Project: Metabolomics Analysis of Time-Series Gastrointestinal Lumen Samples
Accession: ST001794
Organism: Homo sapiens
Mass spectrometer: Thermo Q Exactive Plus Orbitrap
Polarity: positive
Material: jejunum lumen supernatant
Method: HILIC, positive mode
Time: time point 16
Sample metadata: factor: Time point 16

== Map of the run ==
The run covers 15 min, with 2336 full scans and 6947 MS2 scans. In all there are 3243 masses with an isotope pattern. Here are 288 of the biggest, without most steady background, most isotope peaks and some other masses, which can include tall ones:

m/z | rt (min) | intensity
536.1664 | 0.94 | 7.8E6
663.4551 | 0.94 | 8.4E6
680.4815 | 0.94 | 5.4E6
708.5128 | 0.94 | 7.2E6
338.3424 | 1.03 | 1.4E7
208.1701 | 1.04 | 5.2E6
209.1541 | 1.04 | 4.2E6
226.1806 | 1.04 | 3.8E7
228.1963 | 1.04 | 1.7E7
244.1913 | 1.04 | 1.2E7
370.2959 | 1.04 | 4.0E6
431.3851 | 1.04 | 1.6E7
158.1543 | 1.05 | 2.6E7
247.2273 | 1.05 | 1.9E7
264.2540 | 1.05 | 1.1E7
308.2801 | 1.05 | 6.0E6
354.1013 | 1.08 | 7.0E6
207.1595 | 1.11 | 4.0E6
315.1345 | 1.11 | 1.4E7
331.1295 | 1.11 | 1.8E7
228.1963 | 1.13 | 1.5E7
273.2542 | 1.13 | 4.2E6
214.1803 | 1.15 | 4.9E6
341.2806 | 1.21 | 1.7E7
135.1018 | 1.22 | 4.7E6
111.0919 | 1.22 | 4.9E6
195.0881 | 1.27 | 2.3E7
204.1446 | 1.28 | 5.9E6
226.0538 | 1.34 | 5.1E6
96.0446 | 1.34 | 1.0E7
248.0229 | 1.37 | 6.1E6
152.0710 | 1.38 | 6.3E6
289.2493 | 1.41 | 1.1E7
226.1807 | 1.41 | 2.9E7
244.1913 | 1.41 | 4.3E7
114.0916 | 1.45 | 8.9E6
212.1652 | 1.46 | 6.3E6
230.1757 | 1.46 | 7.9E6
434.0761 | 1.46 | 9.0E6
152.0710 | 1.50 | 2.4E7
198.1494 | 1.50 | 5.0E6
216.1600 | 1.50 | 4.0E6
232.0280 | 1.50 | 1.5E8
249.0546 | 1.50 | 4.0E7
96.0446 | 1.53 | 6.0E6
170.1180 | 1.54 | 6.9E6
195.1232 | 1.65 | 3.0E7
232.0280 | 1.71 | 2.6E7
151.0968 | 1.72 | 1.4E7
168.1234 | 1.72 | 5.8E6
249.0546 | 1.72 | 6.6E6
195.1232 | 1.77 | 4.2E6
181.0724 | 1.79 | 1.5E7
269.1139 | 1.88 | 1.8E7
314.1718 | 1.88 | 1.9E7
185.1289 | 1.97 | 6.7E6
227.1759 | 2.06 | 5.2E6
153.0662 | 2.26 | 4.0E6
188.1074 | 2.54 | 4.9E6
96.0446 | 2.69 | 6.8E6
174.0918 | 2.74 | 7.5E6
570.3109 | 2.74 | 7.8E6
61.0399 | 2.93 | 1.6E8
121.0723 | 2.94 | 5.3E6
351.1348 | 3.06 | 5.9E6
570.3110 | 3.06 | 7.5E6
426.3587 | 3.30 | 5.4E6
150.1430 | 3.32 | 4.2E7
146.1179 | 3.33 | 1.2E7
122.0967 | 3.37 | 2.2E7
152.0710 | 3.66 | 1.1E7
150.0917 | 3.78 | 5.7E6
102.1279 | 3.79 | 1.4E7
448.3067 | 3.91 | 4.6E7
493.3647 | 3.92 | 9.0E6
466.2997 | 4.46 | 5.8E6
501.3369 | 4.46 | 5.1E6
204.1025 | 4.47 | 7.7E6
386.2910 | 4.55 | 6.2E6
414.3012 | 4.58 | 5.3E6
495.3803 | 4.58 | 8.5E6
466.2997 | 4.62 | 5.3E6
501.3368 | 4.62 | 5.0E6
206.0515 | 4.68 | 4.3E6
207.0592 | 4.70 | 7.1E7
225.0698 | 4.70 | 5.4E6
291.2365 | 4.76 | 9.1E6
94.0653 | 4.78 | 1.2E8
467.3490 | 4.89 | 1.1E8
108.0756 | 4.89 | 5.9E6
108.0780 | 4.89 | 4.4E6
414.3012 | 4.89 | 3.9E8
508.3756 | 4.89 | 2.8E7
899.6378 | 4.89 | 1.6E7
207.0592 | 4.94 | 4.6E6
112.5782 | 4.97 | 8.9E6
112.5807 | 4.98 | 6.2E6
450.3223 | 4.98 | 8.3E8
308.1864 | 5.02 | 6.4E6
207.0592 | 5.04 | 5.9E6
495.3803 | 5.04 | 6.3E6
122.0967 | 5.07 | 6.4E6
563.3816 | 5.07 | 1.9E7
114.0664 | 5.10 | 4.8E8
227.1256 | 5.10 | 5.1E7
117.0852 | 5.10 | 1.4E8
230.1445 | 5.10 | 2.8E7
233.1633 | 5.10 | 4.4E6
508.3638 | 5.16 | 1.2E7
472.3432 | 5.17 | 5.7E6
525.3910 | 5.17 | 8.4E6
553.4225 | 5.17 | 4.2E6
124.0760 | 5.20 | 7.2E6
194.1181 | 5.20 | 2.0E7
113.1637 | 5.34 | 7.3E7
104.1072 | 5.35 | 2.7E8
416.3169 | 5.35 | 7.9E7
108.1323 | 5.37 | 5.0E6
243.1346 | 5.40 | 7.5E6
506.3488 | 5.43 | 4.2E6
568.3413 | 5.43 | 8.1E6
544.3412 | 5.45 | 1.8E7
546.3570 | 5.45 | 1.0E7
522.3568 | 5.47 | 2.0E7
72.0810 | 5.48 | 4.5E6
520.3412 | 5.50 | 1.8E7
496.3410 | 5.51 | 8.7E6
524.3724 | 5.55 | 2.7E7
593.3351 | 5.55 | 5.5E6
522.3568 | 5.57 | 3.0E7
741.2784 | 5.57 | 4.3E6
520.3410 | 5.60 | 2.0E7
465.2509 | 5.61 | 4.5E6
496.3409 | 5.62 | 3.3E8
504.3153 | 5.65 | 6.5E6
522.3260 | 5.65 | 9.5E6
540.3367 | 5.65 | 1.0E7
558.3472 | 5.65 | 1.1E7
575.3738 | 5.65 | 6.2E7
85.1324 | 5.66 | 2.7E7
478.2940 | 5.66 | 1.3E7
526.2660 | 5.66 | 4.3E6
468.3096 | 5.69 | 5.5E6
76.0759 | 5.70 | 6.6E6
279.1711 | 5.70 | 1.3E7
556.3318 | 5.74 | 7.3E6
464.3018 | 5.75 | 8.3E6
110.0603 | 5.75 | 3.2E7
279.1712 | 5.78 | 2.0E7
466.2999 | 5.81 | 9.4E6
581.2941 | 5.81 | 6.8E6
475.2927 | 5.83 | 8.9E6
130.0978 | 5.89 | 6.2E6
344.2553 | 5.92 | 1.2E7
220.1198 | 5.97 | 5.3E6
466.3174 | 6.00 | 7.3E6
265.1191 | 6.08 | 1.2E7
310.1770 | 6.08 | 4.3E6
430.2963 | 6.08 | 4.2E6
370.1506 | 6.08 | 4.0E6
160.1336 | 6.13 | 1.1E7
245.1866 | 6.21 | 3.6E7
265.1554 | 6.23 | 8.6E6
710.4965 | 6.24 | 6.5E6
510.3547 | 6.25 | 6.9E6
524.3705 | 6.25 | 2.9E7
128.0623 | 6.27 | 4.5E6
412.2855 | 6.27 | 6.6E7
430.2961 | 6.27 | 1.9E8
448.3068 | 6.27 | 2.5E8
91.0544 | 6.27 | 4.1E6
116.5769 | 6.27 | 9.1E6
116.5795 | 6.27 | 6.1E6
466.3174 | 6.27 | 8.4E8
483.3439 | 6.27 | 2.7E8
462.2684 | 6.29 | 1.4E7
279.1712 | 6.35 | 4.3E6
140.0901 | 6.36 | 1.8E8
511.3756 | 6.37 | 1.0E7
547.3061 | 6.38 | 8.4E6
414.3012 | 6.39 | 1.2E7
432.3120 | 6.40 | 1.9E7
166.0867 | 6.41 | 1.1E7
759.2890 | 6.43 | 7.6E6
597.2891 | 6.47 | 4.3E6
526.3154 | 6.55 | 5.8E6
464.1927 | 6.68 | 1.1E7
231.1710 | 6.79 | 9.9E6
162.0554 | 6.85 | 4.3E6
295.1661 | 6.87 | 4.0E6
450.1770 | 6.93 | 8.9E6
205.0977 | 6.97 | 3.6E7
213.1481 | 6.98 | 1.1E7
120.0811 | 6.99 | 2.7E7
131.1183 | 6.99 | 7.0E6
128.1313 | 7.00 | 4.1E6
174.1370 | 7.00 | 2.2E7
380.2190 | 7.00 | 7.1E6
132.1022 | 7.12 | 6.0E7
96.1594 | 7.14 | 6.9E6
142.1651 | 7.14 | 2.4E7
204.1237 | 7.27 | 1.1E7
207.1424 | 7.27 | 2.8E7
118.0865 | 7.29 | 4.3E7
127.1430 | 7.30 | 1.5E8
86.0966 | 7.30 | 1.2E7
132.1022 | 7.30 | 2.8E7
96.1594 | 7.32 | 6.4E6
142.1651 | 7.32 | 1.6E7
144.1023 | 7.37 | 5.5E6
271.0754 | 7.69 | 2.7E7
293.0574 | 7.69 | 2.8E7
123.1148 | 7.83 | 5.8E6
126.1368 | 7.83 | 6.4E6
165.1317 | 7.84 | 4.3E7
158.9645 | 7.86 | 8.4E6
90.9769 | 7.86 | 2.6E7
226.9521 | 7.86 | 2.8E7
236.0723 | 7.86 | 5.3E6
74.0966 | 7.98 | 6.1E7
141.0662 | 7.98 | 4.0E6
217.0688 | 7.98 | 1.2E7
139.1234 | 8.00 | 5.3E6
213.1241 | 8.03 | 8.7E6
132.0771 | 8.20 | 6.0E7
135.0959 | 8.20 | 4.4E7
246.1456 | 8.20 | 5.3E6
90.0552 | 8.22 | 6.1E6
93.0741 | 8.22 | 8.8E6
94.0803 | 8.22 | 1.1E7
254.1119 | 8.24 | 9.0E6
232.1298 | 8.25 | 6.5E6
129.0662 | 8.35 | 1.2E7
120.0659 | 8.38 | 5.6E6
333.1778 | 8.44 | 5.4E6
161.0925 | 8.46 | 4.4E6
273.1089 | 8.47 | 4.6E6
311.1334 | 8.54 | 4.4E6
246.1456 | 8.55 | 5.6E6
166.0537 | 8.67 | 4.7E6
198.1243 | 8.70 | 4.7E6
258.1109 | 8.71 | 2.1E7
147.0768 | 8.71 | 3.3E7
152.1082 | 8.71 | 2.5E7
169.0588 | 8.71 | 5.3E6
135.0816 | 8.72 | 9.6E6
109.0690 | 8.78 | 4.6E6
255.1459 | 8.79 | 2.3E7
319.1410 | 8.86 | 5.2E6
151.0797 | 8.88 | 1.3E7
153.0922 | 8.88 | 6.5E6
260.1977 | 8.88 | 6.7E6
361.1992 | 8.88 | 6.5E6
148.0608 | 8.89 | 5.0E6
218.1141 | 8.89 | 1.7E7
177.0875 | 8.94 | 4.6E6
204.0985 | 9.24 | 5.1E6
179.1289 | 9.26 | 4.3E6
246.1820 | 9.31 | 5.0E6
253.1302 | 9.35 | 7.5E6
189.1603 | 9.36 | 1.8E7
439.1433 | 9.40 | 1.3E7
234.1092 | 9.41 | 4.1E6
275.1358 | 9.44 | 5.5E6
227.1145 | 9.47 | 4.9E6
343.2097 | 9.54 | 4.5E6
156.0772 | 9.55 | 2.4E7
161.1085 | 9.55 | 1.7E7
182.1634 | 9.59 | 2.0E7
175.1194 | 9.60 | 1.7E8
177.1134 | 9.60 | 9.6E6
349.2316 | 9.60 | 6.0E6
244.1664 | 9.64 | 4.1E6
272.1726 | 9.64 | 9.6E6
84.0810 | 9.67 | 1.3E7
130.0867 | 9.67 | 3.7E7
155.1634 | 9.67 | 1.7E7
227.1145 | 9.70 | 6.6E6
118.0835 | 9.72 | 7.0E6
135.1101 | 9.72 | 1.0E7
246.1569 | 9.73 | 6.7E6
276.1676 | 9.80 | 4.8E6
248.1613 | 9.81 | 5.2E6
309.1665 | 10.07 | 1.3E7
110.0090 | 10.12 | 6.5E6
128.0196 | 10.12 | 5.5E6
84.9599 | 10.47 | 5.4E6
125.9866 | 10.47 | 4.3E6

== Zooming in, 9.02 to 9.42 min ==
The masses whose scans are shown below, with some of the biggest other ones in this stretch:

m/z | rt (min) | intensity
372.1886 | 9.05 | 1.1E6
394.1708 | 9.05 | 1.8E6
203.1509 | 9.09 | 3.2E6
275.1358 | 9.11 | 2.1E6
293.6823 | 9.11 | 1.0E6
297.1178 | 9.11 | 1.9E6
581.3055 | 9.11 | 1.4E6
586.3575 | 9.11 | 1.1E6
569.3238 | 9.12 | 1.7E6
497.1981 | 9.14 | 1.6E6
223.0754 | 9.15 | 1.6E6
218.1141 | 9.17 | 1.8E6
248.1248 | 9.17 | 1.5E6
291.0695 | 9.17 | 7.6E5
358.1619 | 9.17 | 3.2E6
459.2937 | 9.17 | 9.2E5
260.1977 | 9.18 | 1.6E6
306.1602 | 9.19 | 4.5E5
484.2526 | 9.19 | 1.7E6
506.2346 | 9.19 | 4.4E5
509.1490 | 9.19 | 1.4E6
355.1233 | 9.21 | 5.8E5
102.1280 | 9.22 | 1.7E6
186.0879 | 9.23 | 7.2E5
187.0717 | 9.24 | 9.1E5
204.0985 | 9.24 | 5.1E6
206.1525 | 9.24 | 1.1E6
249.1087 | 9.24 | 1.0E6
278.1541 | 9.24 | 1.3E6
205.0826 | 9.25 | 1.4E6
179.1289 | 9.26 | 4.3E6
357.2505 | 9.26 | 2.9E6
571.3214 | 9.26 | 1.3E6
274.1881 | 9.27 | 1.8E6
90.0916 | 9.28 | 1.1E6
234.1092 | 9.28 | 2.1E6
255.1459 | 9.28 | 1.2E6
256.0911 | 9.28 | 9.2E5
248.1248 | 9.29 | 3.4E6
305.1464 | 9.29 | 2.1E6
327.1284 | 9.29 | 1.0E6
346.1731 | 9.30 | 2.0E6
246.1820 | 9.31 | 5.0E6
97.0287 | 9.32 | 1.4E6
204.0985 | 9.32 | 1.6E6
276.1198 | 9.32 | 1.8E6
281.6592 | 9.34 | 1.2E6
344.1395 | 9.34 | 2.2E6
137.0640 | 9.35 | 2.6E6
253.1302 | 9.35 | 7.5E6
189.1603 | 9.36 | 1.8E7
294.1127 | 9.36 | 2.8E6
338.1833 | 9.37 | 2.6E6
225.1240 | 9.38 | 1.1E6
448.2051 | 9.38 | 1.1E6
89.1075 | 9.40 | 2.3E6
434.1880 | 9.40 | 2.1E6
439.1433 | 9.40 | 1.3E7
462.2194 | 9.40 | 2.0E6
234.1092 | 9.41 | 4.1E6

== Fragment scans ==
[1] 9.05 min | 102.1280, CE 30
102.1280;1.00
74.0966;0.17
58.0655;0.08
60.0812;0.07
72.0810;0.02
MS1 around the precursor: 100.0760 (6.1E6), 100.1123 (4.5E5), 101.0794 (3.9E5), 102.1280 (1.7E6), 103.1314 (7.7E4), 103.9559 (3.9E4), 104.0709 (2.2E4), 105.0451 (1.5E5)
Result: C6H16N+; most likely C6H15N as [M+H]+. No structure assigned. Estimated probability 0.97. Likely class: Organonitrogen compounds.
Structure candidates for C6H15N [M+H]+, most likely first: 0.39 Dipropylamine, CCCNCCC; 0.07 Triethylamine, CCN(CC)CC; 0.54 not listed
Peaks: 58.0655 = C3H8N+ (C3H8 lost); 60.0812 = C3H10N+ (C3H6 lost); 72.0810 = C4H10N+ (C2H6 lost); 74.0966 = C4H12N+ (C2H4 lost); 102.1280 = C6H16N+ (precursor)

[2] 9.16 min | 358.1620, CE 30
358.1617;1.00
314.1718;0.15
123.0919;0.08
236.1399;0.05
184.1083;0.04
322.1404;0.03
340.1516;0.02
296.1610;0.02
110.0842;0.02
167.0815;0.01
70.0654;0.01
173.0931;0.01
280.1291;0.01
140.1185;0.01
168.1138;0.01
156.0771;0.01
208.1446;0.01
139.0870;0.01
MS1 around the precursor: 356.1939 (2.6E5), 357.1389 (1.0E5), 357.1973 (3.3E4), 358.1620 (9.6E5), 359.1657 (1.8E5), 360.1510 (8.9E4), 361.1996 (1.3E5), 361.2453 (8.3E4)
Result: Composition C15H24N3O7+; not identified further. Estimated probability 0.95.
Peaks: 70.0654 = C4H8N+; 123.0919 = C7H11N2+; 140.1185 = C7H14N3+; 156.0771 = C6H10N3O2+; 167.0815 = C8H11N2O2+ (C7H13NO5 lost); 168.1138 = C8H14N3O+ (C7H10O6 lost); 173.0931 = C7H13N2O3+ (C8H11NO4 lost); 184.1083 = C8H14N3O2+ (C7H10O5 lost); 236.1399 = C12H18N3O2+ (C3H6O5 lost); 280.1291 = C13H18N3O4+ (C2H6O3 lost); 296.1610 = C14H22N3O4+ (CH2O3 lost); 314.1718 = C14H24N3O5+ (CO2 lost); 322.1404 = C15H20N3O5+ (2 H2O lost); 340.1516 = C15H22N3O6+ (H2O lost); 358.1617 = C15H24N3O7+ (precursor)

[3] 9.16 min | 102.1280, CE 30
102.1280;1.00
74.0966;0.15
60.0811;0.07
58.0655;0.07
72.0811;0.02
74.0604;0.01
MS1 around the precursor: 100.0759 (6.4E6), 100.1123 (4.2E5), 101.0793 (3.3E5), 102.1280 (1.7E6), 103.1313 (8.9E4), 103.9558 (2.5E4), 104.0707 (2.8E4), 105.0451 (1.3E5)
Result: Composition C6H16N+; not identified further. Estimated probability 1.00. Likely class: Organonitrogen compounds.
Peaks: 58.0655 = C3H8N+ (C3H8 lost); 60.0811 = C3H10N+ (C3H6 lost); 72.0811 = C4H10N+ (C2H6 lost); 74.0966 = C4H12N+ (C2H4 lost); 102.1280 = C6H16N+ (precursor)

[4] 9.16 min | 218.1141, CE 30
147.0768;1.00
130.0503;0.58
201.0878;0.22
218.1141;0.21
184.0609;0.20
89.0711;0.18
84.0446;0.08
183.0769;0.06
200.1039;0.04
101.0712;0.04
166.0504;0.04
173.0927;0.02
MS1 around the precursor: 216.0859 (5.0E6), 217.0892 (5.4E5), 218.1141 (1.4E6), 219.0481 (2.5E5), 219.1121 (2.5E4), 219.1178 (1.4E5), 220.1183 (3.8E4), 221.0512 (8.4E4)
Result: Putatively Alanyl-l-glutamine (C8H15N3O4, [M+H]+): CC(N)C(=O)NC(CCC(N)=O)C(=O)O. (Organic acids and derivatives / Carboxylic acids and derivatives).
Peaks: 84.0446 = C4H6NO+ (C4H10N2O3 lost); 89.0711 = C3H9N2O+ (C5H7NO3 lost); 101.0712 = C4H9N2O+ (C4H7NO3 lost); 130.0503 = C5H8NO3+ (C3H8N2O lost); 147.0768 = C5H11N2O3+ (C3H5NO lost); 173.0927 = C7H13N2O3+ (CH3NO lost); 183.0769 = C8H11N2O3+ (H2O + NH3 lost); 201.0878 = C8H13N2O4+ (NH3 lost); 218.1141 = C8H16N3O4+ (precursor)

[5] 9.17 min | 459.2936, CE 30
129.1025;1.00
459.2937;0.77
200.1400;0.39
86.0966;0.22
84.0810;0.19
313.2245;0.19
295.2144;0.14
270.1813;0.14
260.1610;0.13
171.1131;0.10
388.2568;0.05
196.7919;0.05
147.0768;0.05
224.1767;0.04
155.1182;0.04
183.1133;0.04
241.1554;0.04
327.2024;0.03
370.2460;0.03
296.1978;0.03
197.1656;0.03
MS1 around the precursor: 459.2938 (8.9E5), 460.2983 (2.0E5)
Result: C20H39N6O6+; most likely C20H38N6O6 as [M+H]+. No structure assigned. Estimated probability 0.99. Likely class: Polypeptides.
Structure candidates for C20H38N6O6 [M+H]+, most likely first: 0.12 CC(C)CC(NC(=O)C(CCCCN)NC(=O)C(C)N)C(=O)NCC(=O)NC(C)C(=O)O (in silico); 0.88 not listed
Peaks: 84.0810 = C5H10N+; 86.0966 = C5H12N+; 129.1025 = C6H13N2O+; 147.0768 = C5H11N2O3+; 155.1182 = C8H15N2O+; 171.1131 = C8H15N2O2+; 183.1133 = C9H15N2O2+; 200.1400 = C9H18N3O2+; 224.1767 = C12H22N3O+; 260.1610 = C11H22N3O4+ (C9H17N3O2 lost); 270.1813 = C13H24N3O3+ (C7H15N3O3 lost); 295.2144 = C15H27N4O2+ (C5H12N2O4 lost); 313.2245 = C15H29N4O3+ (C5H10N2O3 lost); 388.2568 = C17H34N5O5+ (C3H5NO lost); 459.2937 = C20H39N6O6+ (precursor)

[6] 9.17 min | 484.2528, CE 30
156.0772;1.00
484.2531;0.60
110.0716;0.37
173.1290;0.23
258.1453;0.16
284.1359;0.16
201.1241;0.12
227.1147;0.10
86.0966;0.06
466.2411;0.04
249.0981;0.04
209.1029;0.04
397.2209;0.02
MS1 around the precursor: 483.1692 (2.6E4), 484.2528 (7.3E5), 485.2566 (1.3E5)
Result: C20H34N7O7+; most likely C20H33N7O7 as [M+H]+. No structure assigned. Estimated probability 1.00. Likely class: Polypeptides.
Peaks: 86.0966 = C5H12N+; 110.0716 = C5H8N3+; 156.0772 = C6H10N3O2+; 173.1290 = C8H17N2O2+; 201.1241 = C9H17N2O3+; 227.1147 = C9H15N4O3+; 258.1453 = C11H20N3O4+; 284.1359 = C11H18N5O4+; 466.2411 = C20H32N7O6+ (H2O lost); 484.2531 = C20H34N7O7+ (precursor)

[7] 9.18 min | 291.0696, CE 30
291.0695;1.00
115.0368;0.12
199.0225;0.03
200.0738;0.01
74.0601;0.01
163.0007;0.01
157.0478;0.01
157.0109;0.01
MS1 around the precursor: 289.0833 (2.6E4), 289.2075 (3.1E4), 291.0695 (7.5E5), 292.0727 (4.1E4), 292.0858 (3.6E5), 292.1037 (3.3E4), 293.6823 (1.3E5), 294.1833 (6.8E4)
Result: C9H16NaO9+; most likely C9H16O9 as [M+Na]+. No structure assigned. Estimated probability 0.98.
Structure candidates for C9H16O9 [M+Na]+, most likely first: 0.09 O=C(O)C1OC(OCC(O)CO)C(O)C(O)C1O (in silico); 0.08 O=C(O)C1OC(OC(CO)CO)C(O)C(O)C1O (in silico); 0.83 not listed
Peaks: 115.0368 = C3H8NaO3+ (C6H8O6 lost); 157.0109 = C4H6NaO5+ (C5H10O4 lost); 157.0478 = C5H10NaO4+ (C4H6O5 lost); 199.0225 = C6H8NaO6+ (C3H8O3 lost); 291.0695 = C9H16NaO9+ (precursor)

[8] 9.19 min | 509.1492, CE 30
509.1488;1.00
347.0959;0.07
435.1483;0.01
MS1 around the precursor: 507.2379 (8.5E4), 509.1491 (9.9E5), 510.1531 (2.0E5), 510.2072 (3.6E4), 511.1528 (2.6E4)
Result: Composition C18H30NaO15+; not identified further. Estimated probability 0.95.
Peaks: 347.0959 = C12H20NaO10+ (C6H10O5 lost); 435.1483 = C16H28NaO12+ (C2H2O3 lost); 509.1488 = C18H30NaO15+ (precursor)

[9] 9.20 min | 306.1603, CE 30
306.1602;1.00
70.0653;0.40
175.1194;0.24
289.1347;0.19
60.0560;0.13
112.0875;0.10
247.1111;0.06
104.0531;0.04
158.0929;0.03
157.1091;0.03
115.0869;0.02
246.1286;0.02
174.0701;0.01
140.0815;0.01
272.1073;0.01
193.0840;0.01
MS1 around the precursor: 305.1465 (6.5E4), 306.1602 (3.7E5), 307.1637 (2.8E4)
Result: [M+H]+ of C11H23N5O3S; a weak lead is methionylarginine, CSCCC(N)C(=O)NC(CCCNC(=N)N)C(=O)O or something close to it. Estimated probability 0.50. Likely class: Carboxylic acids and derivatives.
Structure candidates for C11H23N5O3S [M+H]+, most likely first: 0.20 methionylarginine, CSCCC(N)C(=O)NC(CCCNC(=N)N)C(=O)O; 0.10 Arginylmethionine, CSCCC(NC(=O)C(N)CCCNC(=N)N)C(=O)O; 0.70 not listed
Peaks: 70.0653 = C4H8N+; 104.0531 = C4H10NS+; 112.0875 = C5H10N3+ (C6H14N2O3S lost); 115.0869 = C5H11N2O+ (C6H13N3O2S lost); 157.1091 = C6H13N4O+ (C5H11NO2S lost); 158.0929 = C6H12N3O2+ (C5H12N2OS lost); 175.1194 = C6H15N4O2+ (C5H9NOS lost); 247.1111 = C10H19N2O3S+ (CH5N3 lost); 306.1602 = C11H24N5O3S+ (precursor)

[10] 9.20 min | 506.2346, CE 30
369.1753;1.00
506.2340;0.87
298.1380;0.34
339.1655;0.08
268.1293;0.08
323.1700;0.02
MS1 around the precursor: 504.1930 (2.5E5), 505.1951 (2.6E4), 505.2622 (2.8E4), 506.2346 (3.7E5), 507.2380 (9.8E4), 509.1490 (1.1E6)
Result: Appears at about the same time as scan 6, and together they fit one molecule, C20H33N7O7, as [M+H]+ there and [M+Na]+ here. The ion is then C20H33N7NaO7+.
Peaks: 298.1380 = C11H21N3NaO5+; 339.1655 = C13H24N4NaO5+ (C7H9N3O2 lost); 369.1753 = C14H26N4NaO6+ (C6H7N3O lost); 506.2340 = C20H33N7NaO7+ (precursor)

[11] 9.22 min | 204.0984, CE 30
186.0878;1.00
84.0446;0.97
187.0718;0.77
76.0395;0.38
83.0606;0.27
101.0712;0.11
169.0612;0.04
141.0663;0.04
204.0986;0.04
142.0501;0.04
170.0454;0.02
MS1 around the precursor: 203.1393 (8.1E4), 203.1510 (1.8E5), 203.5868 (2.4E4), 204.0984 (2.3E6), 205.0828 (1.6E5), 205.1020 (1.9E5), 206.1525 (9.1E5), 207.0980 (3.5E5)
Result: [M+H]+ of C7H13N3O4; a weak lead is NC(=O)CCC(N)C(=O)NCC(=O)O or something close to it. Estimated probability 0.64. Likely class: Carboxylic acids and derivatives.
Peaks: 76.0395 = C2H6NO2+ (C5H8N2O2 lost); 83.0606 = C4H7N2+ (C3H7NO4 lost); 84.0446 = C4H6NO+ (C3H8N2O3 lost); 101.0712 = C4H9N2O+ (C3H5NO3 lost); 169.0612 = C7H9N2O3+ (H2O + NH3 lost); 186.0878 = C7H12N3O3+ (H2O lost); 187.0718 = C7H11N2O4+ (NH3 lost); 204.0986 = C7H14N3O4+ (precursor)

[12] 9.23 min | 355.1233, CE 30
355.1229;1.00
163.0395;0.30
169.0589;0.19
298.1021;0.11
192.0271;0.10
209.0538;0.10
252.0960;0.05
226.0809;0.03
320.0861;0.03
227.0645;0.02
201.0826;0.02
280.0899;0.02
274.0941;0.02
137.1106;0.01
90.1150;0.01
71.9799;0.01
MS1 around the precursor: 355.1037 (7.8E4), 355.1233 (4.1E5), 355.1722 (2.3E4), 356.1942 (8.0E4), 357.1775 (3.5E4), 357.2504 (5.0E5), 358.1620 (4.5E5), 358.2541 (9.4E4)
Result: C12H20N4NaO7+; most likely C12H20N4O7 as [M+Na]+. No structure assigned. Estimated probability 0.99.
Peaks: 163.0395 = C9H7O3+; 169.0589 = C5H10N2NaO3+ (C7H10N2O4 lost); 192.0271 = C7H7NNaO4+ (C5H13N3O3 lost); 209.0538 = C7H10N2NaO4+ (C5H10N2O3 lost); 226.0809 = C7H13N3NaO4+ (C5H7NO3 lost); 227.0645 = C7H12N2NaO5+ (C5H8N2O2 lost); 252.0960 = C9H15N3NaO4+ (C3H5NO3 lost); 298.1021 = C10H17N3NaO6+ (C2H3NO lost); 355.1229 = C12H20N4NaO7+ (precursor)

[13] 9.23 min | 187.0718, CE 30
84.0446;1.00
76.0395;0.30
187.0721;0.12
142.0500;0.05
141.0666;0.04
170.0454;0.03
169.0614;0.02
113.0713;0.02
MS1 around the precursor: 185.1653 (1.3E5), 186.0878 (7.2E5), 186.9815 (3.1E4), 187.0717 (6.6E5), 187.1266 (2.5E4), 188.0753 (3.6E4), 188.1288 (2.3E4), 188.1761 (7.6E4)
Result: Elutes with scan 11, and the two masses fit one molecule, C7H13N3O4, as [M+H]+ there and [M+H-NH3]+ here. So this ion is probably C7H11N2O4+.
Peaks: 76.0395 = C2H6NO2+ (C5H5NO2 lost); 84.0446 = C4H6NO+ (C3H5NO3 lost); 142.0500 = C6H8NO3+ (CH3NO lost); 187.0721 = C7H11N2O4+ (precursor)

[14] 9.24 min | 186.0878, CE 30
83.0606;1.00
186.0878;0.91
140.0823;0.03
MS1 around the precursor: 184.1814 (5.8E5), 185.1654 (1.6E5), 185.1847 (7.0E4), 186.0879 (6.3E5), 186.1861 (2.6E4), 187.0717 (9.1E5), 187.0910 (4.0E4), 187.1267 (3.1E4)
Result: Elutes with scan 11, and the two masses fit one molecule, C7H13N3O4, as [M+H]+ there and [M+H-H2O]+ here. The ion is then C7H12N3O3+.
Peaks: 83.0606 = C4H7N2+ (C3H5NO3 lost); 186.0878 = C7H12N3O3+ (precursor)

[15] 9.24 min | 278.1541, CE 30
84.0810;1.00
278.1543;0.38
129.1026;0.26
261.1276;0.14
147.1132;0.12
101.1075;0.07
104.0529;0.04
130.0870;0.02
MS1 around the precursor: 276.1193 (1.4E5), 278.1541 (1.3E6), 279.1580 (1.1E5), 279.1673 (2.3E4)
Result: [M+H]+ of C11H23N3O3S; a weak lead is Lys-Met, CSCCC(NC(=O)C(N)CCCCN)C(=O)O or something close to it. Estimated probability 0.54. Likely class: Carboxylic acids and derivatives.
Peaks: 84.0810 = C5H10N+ (C6H14N2O3S lost); 101.1075 = C5H13N2+ (C6H11NO3S lost); 129.1026 = C6H13N2O+ (C5H11NO2S lost); 147.1132 = C6H15N2O2+ (C5H9NOS lost); 261.1276 = C11H21N2O3S+ (NH3 lost); 278.1543 = C11H24N3O3S+ (precursor)

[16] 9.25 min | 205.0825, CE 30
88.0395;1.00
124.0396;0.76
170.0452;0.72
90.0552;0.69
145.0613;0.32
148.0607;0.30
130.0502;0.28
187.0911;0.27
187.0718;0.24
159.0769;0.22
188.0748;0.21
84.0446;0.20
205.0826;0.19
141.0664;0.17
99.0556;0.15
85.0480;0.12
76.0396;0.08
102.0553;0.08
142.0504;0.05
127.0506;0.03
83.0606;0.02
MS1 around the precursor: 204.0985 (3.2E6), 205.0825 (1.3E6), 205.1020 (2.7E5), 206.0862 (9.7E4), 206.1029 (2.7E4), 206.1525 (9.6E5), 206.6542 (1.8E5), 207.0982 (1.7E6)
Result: [M+H]+ of C7H12N2O5; probably aspartylalanine, CC(NC(=O)C(N)CC(=O)O)C(=O)O or a near isomer. Estimated probability 0.76. Likely class: Carboxylic acids and derivatives.
Peaks: 76.0396 = C2H6NO2+ (C5H7NO3 lost); 84.0446 = C4H6NO+ (C3H7NO4 lost); 88.0395 = C3H6NO2+ (C4H7NO3 lost); 90.0552 = C3H8NO2+ (C4H5NO3 lost); 99.0556 = C4H7N2O+ (C3H6O4 lost); 102.0553 = C4H8NO2+ (C3H5NO3 lost); 124.0396 = C6H6NO2+; 130.0502 = C5H8NO3+ (C2H5NO2 lost); 141.0664 = C6H9N2O2+ (CH2O2 + H2O lost); 142.0504 = C6H8NO3+ (CH5NO2 lost); 145.0613 = C5H9N2O3+ (C2H4O2 lost); 148.0607 = C5H10NO4+ (C2H3NO lost); 159.0769 = C6H11N2O3+ (CH2O2 lost); 170.0452 = C7H8NO4+ (H2O + NH3 lost); 187.0718 = C7H11N2O4+ (H2O lost); 205.0826 = C7H13N2O5+ (precursor)

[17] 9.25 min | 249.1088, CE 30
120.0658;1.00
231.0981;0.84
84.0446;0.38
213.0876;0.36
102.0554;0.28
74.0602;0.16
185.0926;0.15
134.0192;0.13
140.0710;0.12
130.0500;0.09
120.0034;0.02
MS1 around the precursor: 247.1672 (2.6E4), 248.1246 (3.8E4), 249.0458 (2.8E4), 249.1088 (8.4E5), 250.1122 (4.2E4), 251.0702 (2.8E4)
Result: [M+H]+, C9H16N2O6, CC(O)C(NC(=O)C(N)CCC(=O)O)C(=O)O, Glu-Thr [level 2]. (Carboxylic acids and derivatives).
Peaks: 74.0602 = C3H8NO+ (C6H9NO5 lost); 84.0446 = C4H6NO+ (C5H11NO5 lost); 102.0554 = C4H8NO2+ (C5H9NO4 lost); 120.0658 = C4H10NO3+ (C5H7NO3 lost); 130.0500 = C5H8NO3+ (C4H9NO3 lost); 140.0710 = C7H10NO2+ (C2H7NO4 lost); 185.0926 = C8H13N2O3+ (CH2O2 + H2O lost); 213.0876 = C9H13N2O4+ (2 H2O lost); 231.0981 = C9H15N2O5+ (H2O lost)

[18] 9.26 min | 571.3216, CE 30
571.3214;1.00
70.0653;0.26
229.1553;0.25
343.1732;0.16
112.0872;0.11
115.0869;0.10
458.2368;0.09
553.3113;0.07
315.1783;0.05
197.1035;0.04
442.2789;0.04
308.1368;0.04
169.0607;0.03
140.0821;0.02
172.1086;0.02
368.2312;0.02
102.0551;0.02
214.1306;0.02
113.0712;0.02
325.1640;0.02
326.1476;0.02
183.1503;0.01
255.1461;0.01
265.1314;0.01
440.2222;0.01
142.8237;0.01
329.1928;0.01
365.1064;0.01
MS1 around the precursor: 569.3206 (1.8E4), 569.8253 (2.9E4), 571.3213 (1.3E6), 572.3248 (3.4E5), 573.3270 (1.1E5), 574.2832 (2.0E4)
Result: C24H43N8O8+; most likely C24H42N8O8 as [M+H]+. No structure assigned. Estimated probability 1.00. Likely class: Polypeptides.
Peaks: 70.0653 = C4H8N+; 102.0551 = C4H8NO2+; 112.0872 = C5H10N3+; 113.0712 = C5H9N2O+; 115.0869 = C5H11N2O+; 140.0821 = C6H10N3O+; 169.0607 = C7H9N2O3+; 172.1086 = C7H14N3O2+; 183.1503 = C10H19N2O+; 214.1306 = C8H16N5O2+; 229.1553 = C11H21N2O3+; 255.1461 = C11H19N4O3+; 308.1368 = C13H18N5O4+; 315.1783 = C12H23N6O4+; 343.1732 = C13H23N6O5+; 442.2789 = C19H36N7O5+ (C5H7NO3 lost); 458.2368 = C18H32N7O7+ (C6H11NO lost); 553.3113 = C24H41N8O7+ (H2O lost); 571.3214 = C24H43N8O8+ (precursor)

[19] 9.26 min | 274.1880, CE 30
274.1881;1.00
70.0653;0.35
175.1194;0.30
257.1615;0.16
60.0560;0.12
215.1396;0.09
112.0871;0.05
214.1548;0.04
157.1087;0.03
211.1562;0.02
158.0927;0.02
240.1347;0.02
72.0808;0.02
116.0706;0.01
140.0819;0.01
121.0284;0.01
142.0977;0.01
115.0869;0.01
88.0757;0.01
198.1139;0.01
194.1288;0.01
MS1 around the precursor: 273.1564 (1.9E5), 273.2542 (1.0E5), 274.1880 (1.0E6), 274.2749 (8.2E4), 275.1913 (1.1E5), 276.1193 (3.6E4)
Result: C11H24N5O3+; most likely C11H23N5O3 as [M+H]+. No structure assigned. Estimated probability 0.99. Likely class: Carboxylic acids and derivatives.
Structure candidates for C11H23N5O3 [M+H]+, most likely first: 0.20 Arg-Val, CC(C)C(NC(=O)C(N)CCCNC(=N)N)C(=O)O; 0.80 not listed
Peaks: 70.0653 = C4H8N+; 72.0808 = C4H10N+; 112.0871 = C5H10N3+ (C6H14N2O3 lost); 116.0706 = C5H10NO2+ (C6H14N4O lost); 157.1087 = C6H13N4O+ (C5H11NO2 lost); 158.0927 = C6H12N3O2+ (C5H12N2O lost); 175.1194 = C6H15N4O2+ (C5H9NO lost); 211.1562 = C10H19N4O+ (CH5NO2 lost); 214.1548 = C10H20N3O2+ (CH4N2O lost); 215.1396 = C10H19N2O3+ (CH5N3 lost); 257.1615 = C11H21N4O3+ (NH3 lost); 274.1881 = C11H24N5O3+ (precursor)

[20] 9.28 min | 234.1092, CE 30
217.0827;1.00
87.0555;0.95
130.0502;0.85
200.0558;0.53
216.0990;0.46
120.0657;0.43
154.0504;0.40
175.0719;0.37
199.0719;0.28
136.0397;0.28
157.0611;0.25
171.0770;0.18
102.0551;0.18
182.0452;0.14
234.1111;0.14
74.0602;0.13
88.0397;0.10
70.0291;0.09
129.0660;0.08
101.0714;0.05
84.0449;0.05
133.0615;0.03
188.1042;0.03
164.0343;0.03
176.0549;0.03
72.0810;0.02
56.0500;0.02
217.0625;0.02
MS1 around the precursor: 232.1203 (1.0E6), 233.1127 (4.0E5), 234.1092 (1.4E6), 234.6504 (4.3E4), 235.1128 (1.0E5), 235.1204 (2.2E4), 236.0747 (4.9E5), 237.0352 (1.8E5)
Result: [M+H]+ of C8H15N3O5; a weak lead is Asn-Thr, CC(O)C(NC(=O)C(N)CC(N)=O)C(=O)O or something close to it. Estimated probability 0.55. Likely class: Carboxylic acids and derivatives.
Peaks: 70.0291 = C3H4NO+ (C5H12N2O4 lost); 74.0602 = C3H8NO+ (C5H8N2O4 lost); 84.0449 = C4H6NO+ (C4H10N2O4 lost); 87.0555 = C3H7N2O+ (C5H9NO4 lost); 88.0397 = C3H6NO2+ (C5H10N2O3 lost); 101.0714 = C4H9N2O+ (C4H7NO4 lost); 102.0551 = C4H8NO2+ (C4H8N2O3 lost); 120.0657 = C4H10NO3+ (C4H6N2O2 lost); 129.0660 = C5H9N2O2+ (C3H7NO3 lost); 130.0502 = C5H8NO3+ (C3H8N2O2 lost); 136.0397 = C7H6NO2+; 154.0504 = C7H8NO3+; 157.0611 = C6H9N2O3+ (C2H7NO2 lost); 171.0770 = C7H11N2O3+ (CH5NO2 lost); 175.0719 = C6H11N2O4+ (C2H5NO lost); 199.0719 = C8H11N2O4+ (H2O + NH3 lost); 216.0990 = C8H14N3O4+ (H2O lost); 217.0827 = C8H13N2O5+ (NH3 lost); 234.1111 = C8H16N3O5+ (precursor)

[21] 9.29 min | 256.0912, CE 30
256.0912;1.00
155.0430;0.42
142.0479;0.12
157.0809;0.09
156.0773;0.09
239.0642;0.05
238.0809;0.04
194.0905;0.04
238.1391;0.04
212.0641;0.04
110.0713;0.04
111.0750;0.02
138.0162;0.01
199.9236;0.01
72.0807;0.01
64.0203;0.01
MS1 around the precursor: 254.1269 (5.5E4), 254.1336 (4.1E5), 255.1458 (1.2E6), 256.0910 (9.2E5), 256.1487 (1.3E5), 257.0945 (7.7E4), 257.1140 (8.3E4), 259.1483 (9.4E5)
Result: Comes out with scan 20, and together they fit one molecule, C8H15N3O5, as [M+H]+ there and [M+Na]+ here. That would make the ion C8H15N3NaO5+.
Structure candidates for C8H15N3O5 [M+Na]+, most likely first: 0.15 Asn-Thr, CC(O)C(NC(=O)C(N)CC(N)=O)C(=O)O; 0.85 not listed
Peaks: 110.0713 = C5H8N3+ (C3H7NaO5 lost); 142.0479 = C4H9NNaO3+ (C4H6N2O2 lost); 155.0430 = C4H8N2NaO3+ (C4H7NO2 lost); 156.0773 = C6H10N3O2+ (C2H5NaO3 lost); 194.0905 = C7H13N3NaO2+ (CH2O3 lost); 212.0641 = C6H11N3NaO4+ (C2H4O lost); 238.0809 = C8H13N3NaO4+ (H2O lost); 239.0642 = C8H12N2NaO5+ (NH3 lost); 256.0912 = C8H15N3NaO5+ (precursor)

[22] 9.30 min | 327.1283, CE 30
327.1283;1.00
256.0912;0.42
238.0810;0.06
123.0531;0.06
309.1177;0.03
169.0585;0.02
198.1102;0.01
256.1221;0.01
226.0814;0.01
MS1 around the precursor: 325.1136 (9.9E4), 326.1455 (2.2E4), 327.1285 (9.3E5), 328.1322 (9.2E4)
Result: C11H20N4NaO6+; most likely C11H20N4O6 as [M+Na]+. No structure assigned. Estimated probability 0.99. Likely class: Polypeptides.
Peaks: 123.0531 = C4H8N2NaO+; 169.0585 = C5H10N2NaO3+ (C6H10N2O3 lost); 238.0810 = C8H13N3NaO4+ (C3H7NO2 lost); 256.0912 = C8H15N3NaO5+ (C3H5NO lost); 309.1177 = C11H18N4NaO5+ (H2O lost); 327.1283 = C11H20N4NaO6+ (precursor)

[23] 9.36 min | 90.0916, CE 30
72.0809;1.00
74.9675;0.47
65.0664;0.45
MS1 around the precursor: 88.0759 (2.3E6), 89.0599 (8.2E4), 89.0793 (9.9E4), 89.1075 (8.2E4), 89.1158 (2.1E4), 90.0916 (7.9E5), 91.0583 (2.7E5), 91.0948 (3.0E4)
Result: C4H12NO+; most likely C4H11NO as [M+H]+. No structure assigned. Estimated probability 0.93.
Structure candidates for C4H11NO [M+H]+, most likely first: 0.41 Dimethylethanolamine, CN(C)CCO; 0.09 2-(ethylamino)ethanol, CCNCCO; 0.06 propan-2-yloxymethanamine, CC(C)OCN; 0.44 not listed
Peaks: 72.0809 = C4H10N+ (H2O lost)

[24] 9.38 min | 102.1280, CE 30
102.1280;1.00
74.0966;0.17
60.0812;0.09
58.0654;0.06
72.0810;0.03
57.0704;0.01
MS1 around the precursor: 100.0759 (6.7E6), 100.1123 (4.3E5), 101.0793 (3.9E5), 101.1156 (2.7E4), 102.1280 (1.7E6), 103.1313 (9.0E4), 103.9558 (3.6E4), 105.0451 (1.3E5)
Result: Composition C6H16N+; not identified further. Estimated probability 1.00. Likely class: Organonitrogen compounds.
Peaks: 58.0654 = C3H8N+ (C3H8 lost); 60.0812 = C3H10N+ (C3H6 lost); 72.0810 = C4H10N+ (C2H6 lost); 74.0966 = C4H12N+ (C2H4 lost); 102.1280 = C6H16N+ (precursor)

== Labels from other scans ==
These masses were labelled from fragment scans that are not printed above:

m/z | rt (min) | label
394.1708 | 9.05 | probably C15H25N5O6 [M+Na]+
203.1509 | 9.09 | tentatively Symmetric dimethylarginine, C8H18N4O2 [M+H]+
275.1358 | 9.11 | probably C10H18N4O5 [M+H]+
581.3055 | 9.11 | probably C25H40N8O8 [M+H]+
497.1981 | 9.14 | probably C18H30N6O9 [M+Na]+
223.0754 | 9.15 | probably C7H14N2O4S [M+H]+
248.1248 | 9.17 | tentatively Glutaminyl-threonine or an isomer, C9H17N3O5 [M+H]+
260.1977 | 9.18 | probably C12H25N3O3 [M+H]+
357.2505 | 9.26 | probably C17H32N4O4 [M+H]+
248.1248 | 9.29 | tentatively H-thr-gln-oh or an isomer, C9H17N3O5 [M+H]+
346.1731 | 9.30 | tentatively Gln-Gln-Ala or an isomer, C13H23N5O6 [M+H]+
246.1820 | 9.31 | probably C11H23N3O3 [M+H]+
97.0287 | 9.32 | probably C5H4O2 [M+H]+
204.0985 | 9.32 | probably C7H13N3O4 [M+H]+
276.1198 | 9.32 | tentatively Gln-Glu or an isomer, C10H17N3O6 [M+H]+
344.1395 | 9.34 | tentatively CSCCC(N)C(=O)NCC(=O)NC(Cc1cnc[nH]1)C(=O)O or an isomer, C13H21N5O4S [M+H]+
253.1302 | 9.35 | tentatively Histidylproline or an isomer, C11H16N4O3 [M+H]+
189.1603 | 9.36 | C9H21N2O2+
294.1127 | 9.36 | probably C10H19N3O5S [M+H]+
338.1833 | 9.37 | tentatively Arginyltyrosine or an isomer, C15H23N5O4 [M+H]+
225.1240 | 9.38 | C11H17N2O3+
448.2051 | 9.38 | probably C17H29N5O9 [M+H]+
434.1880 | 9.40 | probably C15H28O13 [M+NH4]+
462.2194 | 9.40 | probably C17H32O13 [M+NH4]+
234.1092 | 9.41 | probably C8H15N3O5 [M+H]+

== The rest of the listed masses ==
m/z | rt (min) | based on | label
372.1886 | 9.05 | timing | probably [M+H]+ of the molecule that gives 394.1708 (C15H25N5O6)
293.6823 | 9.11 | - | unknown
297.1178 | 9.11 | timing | probably [M+Na]+ of the molecule that gives 275.1358 (C10H18N4O5)
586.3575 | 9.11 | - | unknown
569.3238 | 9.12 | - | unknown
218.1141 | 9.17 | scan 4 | putatively Alanyl-l-glutamine, C8H15N3O4 [M+H]+
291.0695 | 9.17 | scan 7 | probably C9H16O9 [M+Na]+
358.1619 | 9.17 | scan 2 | C15H24N3O7+
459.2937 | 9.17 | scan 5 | probably C20H38N6O6 [M+H]+
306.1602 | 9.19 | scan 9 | tentatively methionylarginine or an isomer, C11H23N5O3S [M+H]+
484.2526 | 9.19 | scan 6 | probably C20H33N7O7 [M+H]+
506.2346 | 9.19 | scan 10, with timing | probably [M+Na]+ of the molecule that gives 484.2526 (C20H33N7O7)
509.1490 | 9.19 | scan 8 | C18H30NaO15+
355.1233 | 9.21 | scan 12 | probably C12H20N4O7 [M+Na]+
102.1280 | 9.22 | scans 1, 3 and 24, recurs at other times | probably C6H15N [M+H]+ (perhaps background, or a peak's tail)
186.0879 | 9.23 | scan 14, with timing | probably [M+H-H2O]+ of the molecule that gives 204.0985 (tentatively NC(=O)CCC(N)C(=O)NCC(=O)O or an isomer)
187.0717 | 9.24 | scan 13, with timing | probably [M+H-H2O]+ of the molecule that gives 205.0826 (likely aspartylalanine or an isomer)
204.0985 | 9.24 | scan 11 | tentatively NC(=O)CCC(N)C(=O)NCC(=O)O or an isomer, C7H13N3O4 [M+H]+
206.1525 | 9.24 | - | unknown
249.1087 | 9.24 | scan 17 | putatively Glu-Thr, C9H16N2O6 [M+H]+
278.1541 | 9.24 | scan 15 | tentatively Lys-Met or an isomer, C11H23N3O3S [M+H]+
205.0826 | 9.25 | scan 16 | likely aspartylalanine or an isomer, C7H12N2O5 [M+H]+
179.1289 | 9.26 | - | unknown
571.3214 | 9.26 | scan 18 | probably C24H42N8O8 [M+H]+
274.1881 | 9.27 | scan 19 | probably C11H23N5O3 [M+H]+
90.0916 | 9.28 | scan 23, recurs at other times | probably C4H11NO [M+H]+ (perhaps background, or a peak's tail)
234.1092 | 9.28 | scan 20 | tentatively Asn-Thr or an isomer, C8H15N3O5 [M+H]+
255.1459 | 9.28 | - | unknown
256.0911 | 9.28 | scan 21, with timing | probably [M+Na]+ of the molecule that gives 234.1092 (tentatively Asn-Thr or an isomer)
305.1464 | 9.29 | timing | probably [M+H]+ of the molecule that gives 327.1284 (C11H20N4O6)
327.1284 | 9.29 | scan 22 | probably C11H20N4O6 [M+Na]+
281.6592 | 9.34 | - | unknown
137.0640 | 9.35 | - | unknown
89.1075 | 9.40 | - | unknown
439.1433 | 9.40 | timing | probably [M+Na]+ of the molecule that gives 434.1880 (C15H28O13)

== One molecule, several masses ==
- At 9.05 min, 2 masses probably come from one molecule, C15H25N5O6: 394.1708 [M+Na]+ and 372.1886 [M+H]+.
- At 9.11 min, 2 masses probably come from one molecule, C10H18N4O5: 275.1358 [M+H]+ and 297.1178 [M+Na]+.
- At 9.19 min, 2 masses probably come from one molecule, C20H33N7O7: 484.2526 [M+H]+ and 506.2346 [M+Na]+.
- At 9.24 min, 2 masses probably come from one molecule, tentatively NC(=O)CCC(N)C(=O)NCC(=O)O or an isomer (C7H13N3O4): 204.0985 [M+H]+ and 186.0879 [M+H-H2O]+.
- At 9.25 min, 2 masses probably come from one molecule, likely aspartylalanine or an isomer (C7H12N2O5): 205.0826 [M+H]+ and 187.0717 [M+H-H2O]+.
- At 9.28 min, 2 masses probably come from one molecule, tentatively Asn-Thr or an isomer (C8H15N3O5): 234.1092 [M+H]+ and 256.0911 [M+Na]+.
- At 9.29 min, 2 masses probably come from one molecule, C11H20N4O6: 327.1284 [M+Na]+ and 305.1464 [M+H]+.
- At 9.40 min, 2 masses probably come from one molecule, C15H28O13: 434.1880 [M+NH4]+ and 439.1433 [M+Na]+.